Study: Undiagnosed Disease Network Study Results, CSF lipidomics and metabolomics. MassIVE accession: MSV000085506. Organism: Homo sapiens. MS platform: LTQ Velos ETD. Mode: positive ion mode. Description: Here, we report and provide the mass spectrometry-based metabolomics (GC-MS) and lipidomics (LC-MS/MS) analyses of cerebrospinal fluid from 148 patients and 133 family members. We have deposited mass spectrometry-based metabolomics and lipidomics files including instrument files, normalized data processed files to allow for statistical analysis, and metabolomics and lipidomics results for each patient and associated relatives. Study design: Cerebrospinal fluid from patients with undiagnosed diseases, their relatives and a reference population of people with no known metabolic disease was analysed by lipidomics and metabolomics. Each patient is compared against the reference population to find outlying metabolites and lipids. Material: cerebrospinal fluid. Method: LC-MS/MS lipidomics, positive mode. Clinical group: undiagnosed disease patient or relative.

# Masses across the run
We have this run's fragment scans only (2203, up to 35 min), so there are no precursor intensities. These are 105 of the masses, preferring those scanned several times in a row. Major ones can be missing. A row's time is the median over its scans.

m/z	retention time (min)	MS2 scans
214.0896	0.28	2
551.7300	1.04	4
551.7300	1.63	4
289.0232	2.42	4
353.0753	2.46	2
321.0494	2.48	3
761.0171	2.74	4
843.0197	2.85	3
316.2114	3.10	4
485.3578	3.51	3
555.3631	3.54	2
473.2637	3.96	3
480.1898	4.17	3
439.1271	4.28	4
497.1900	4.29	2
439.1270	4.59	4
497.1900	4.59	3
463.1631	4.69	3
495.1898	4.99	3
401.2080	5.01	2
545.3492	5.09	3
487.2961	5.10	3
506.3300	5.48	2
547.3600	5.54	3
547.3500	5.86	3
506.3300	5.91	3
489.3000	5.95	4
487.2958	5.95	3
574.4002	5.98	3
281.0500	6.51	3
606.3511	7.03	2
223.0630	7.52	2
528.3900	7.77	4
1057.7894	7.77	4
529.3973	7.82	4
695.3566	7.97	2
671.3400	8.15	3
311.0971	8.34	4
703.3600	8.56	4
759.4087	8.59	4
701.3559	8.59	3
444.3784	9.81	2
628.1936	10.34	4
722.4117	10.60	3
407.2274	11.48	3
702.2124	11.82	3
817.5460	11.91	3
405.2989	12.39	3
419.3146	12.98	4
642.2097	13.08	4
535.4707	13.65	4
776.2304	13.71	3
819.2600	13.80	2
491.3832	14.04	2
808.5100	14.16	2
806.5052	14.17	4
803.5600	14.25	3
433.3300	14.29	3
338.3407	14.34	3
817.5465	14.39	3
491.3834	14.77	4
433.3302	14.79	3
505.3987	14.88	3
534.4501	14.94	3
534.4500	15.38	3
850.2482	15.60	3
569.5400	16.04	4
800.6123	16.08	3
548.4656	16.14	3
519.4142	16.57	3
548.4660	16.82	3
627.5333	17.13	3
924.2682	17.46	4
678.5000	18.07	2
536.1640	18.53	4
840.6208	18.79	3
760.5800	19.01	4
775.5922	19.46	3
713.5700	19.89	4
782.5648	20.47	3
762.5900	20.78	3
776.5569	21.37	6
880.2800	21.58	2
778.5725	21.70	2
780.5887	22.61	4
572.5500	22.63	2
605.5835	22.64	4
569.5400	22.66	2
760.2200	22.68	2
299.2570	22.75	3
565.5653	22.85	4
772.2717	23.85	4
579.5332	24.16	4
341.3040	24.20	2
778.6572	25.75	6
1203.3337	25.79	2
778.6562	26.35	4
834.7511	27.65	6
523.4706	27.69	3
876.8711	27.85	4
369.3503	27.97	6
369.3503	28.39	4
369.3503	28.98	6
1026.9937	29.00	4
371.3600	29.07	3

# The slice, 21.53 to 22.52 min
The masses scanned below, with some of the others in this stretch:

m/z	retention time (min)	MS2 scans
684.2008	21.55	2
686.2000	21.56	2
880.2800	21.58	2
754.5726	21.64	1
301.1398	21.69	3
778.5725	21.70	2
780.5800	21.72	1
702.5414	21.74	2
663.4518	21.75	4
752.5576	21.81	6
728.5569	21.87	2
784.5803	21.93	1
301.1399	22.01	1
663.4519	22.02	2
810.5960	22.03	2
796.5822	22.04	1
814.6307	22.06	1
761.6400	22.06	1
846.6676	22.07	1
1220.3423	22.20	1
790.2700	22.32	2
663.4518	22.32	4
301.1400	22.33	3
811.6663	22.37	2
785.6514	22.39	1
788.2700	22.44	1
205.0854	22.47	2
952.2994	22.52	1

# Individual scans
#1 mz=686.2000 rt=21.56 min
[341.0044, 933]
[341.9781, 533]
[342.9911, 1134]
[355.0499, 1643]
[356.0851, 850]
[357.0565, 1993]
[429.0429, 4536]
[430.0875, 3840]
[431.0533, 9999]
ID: Reads as siloxane background ion. A better scan would help confirm this. Confidence 0.93.

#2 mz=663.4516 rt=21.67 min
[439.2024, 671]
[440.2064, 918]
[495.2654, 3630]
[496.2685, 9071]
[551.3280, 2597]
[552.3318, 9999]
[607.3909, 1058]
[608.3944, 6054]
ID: [M+H]+ of C42H63O4P, probably Tris(2,4-di-tert-butylphenyl)phosphate, CC(C)(C)c1ccc(OP(=O)(Oc2ccc(C(C)(C)C)cc2C(C)(C)C)Oc2ccc(C(C)(C)C)cc2C(C)(C)C)c(C(C)(C)C)c1.

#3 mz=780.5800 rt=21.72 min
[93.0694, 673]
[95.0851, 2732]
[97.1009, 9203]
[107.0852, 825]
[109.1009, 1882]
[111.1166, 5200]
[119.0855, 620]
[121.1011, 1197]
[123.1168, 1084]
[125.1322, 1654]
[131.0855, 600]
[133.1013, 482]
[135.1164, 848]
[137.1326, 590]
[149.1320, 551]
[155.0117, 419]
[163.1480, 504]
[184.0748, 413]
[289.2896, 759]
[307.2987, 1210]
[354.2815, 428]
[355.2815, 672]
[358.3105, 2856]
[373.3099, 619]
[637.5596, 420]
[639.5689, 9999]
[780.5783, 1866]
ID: A weak lead: PE O-40:6, C45H80NO7P, [M+H]+. What was isolated is the M+2 isotope of that ion. Confidence 0.51.

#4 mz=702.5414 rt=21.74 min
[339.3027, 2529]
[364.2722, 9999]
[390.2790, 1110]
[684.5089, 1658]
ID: The ion is C39H77NO7P+. Confidence 0.97. Class: Glycerophospholipids. A better scan would help confirm this.
Fragment ions:
  684.5089: C39H73O7P+•

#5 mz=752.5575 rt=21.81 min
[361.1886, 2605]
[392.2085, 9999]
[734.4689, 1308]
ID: Tentative composition C43H79NO7P+. A better scan would help confirm this.

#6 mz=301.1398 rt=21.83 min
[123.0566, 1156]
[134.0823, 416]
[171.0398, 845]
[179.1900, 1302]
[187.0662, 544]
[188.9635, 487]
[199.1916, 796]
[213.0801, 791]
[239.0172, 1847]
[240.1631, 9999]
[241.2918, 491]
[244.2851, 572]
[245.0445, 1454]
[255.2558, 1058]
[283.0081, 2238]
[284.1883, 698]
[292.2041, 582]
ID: The ion is C16H22NaO4+. A better scan would help confirm this.

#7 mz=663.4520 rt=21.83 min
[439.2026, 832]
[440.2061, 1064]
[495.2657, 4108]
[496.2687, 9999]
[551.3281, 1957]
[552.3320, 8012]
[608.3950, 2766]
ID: [M+H]+ of C42H63O4P, probably Tris(2,4-di-tert-butylphenyl)phosphate, CC(C)(C)c1ccc(OP(=O)(Oc2ccc(C(C)(C)C)cc2C(C)(C)C)Oc2ccc(C(C)(C)C)cc2C(C)(C)C)c(C(C)(C)C)c1.

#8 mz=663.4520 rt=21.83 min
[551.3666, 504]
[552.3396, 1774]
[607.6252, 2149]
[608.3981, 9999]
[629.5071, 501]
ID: Tentative composition C42H64O4P+. Confidence 0.53.
Fragment ions:
  608.3981: C38H57O4P+•

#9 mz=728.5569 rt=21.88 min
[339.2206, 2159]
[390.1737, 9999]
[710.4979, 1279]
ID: Tentative composition C41H79NO7P+.

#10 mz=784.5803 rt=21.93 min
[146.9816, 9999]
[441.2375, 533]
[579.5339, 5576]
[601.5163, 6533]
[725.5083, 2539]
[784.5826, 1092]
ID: Tentative composition C42H84NNaO8P+. Confidence 0.63. Class: Glycerophospholipids.
Fragment ions:
  146.9816: C2H5NaO4P+
  441.2375: C21H39NaO6P+
  725.5083: C39H75NaO8P+ (C3H9N lost)
  784.5826: C42H84NNaO8P+ (precursor)

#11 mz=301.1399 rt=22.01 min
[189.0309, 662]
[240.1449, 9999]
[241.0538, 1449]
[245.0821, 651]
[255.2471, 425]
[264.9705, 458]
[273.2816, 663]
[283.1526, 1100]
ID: The ion is C16H22NaO4+. A better scan would help confirm this.

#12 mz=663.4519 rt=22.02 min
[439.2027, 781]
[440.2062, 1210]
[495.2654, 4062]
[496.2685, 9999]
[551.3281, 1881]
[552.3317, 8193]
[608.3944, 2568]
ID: [M+H]+ of C42H63O4P, probably Tris(2,4-di-tert-butylphenyl)phosphate, CC(C)(C)c1ccc(OP(=O)(Oc2ccc(C(C)(C)C)cc2C(C)(C)C)Oc2ccc(C(C)(C)C)cc2C(C)(C)C)c(C(C)(C)C)c1.

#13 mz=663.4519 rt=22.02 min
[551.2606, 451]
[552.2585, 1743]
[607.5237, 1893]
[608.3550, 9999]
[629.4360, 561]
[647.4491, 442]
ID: The ion is C42H64O4P+. A better scan would help confirm this. Much of the strong signal is not assigned to this ion.

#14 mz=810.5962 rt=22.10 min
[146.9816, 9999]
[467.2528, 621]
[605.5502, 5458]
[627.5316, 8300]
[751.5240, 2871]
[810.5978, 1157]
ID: Tentative composition C44H86NNaO8P+. A better scan would help confirm this. Confidence 0.84.
Fragment ions:
  146.9816: C2H5NaO4P+
  467.2528: C23H41NaO6P+
  605.5502: C39H73O4+
  751.5240: C41H77NaO8P+ (C3H9N lost)
  810.5978: C44H86NNaO8P+ (precursor)

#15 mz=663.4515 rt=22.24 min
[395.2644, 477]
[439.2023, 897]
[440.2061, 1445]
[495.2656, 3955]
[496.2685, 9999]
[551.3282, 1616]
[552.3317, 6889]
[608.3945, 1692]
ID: [M+H]+ of C42H63O4P, probably Tris(2,4-di-tert-butylphenyl)phosphate, CC(C)(C)c1ccc(OP(=O)(Oc2ccc(C(C)(C)C)cc2C(C)(C)C)Oc2ccc(C(C)(C)C)cc2C(C)(C)C)c(C(C)(C)C)c1.

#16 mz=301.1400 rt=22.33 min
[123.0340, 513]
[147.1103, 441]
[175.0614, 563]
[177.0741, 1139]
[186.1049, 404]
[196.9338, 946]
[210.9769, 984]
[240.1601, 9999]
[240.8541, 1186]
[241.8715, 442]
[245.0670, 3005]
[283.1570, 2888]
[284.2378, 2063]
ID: The ion is C16H22NaO4+. This ion alone may not settle the call.

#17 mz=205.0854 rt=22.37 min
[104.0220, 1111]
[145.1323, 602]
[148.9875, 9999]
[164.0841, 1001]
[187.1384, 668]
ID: Tentative composition C12H13O3+. A better scan would help confirm this. Much of the strong signal is not assigned to this ion.

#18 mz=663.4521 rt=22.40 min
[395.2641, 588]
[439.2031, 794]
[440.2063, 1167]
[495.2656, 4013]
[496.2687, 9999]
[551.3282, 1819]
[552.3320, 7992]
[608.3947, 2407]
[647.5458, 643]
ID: [M+H]+ of C42H63O4P, probably Tris(2,4-di-tert-butylphenyl)phosphate, CC(C)(C)c1ccc(OP(=O)(Oc2ccc(C(C)(C)C)cc2C(C)(C)C)Oc2ccc(C(C)(C)C)cc2C(C)(C)C)c(C(C)(C)C)c1.

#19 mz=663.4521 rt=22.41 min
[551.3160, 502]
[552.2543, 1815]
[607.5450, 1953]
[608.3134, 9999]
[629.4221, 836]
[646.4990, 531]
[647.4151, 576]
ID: The ion is C42H64O4P+. A better scan would help confirm this. Much of the strong signal is not assigned to this ion.

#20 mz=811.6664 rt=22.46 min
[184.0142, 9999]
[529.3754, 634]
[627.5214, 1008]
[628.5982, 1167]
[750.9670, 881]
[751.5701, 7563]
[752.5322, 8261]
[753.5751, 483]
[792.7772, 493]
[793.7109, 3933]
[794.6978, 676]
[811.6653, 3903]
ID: Tentative composition C47H92N2O6P+. A better scan would help confirm this. Much of the strong signal is not assigned to this ion.

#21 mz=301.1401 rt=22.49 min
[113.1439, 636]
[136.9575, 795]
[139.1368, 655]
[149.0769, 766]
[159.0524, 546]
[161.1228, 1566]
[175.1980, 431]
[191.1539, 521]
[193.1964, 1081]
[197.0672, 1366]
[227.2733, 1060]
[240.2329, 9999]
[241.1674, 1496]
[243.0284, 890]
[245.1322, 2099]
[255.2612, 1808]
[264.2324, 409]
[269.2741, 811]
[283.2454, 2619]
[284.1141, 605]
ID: The ion is C16H22NaO4+. This ion alone may not settle the call.

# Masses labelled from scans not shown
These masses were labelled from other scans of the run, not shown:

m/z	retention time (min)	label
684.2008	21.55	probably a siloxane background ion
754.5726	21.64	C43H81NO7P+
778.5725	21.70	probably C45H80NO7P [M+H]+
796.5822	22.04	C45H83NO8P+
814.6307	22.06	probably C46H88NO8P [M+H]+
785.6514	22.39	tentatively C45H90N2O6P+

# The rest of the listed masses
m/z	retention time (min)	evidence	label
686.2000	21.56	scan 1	probably a siloxane background ion
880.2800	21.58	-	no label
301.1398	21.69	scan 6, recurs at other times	probably C16H22NaO4+ (perhaps background, or a peak's tail)
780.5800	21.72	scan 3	perhaps an isotope peak of C45H81NO7P+
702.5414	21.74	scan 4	probably C39H77NO7P+
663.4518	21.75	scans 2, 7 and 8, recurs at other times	likely Tris(2,4-di-tert-butylphenyl)phosphate, C42H63O4P [M+H]+, usually a lab contaminant (perhaps background, or a peak's tail)
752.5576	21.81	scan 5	tentatively C43H79NO7P+
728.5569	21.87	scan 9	tentatively C41H79NO7P+
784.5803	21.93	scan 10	tentatively C42H84NNaO8P+
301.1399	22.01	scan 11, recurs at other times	probably C16H22NaO4+ (perhaps background, or a peak's tail)
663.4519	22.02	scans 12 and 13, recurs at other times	likely Tris(2,4-di-tert-butylphenyl)phosphate, C42H63O4P [M+H]+, usually a lab contaminant (perhaps background, or a peak's tail)
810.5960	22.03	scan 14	tentatively C44H86NNaO8P+
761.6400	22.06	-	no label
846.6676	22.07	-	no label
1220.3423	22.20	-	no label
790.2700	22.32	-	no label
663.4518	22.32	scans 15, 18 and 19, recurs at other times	likely Tris(2,4-di-tert-butylphenyl)phosphate, C42H63O4P [M+H]+, usually a lab contaminant (perhaps background, or a peak's tail)
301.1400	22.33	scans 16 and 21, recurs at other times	probably C16H22NaO4+ (perhaps background, or a peak's tail)
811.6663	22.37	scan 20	tentatively C47H92N2O6P+ (the spectrum may be mixed)
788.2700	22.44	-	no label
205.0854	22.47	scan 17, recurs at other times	tentatively C12H13O3+ (the spectrum may be mixed) (perhaps background, or a peak's tail)
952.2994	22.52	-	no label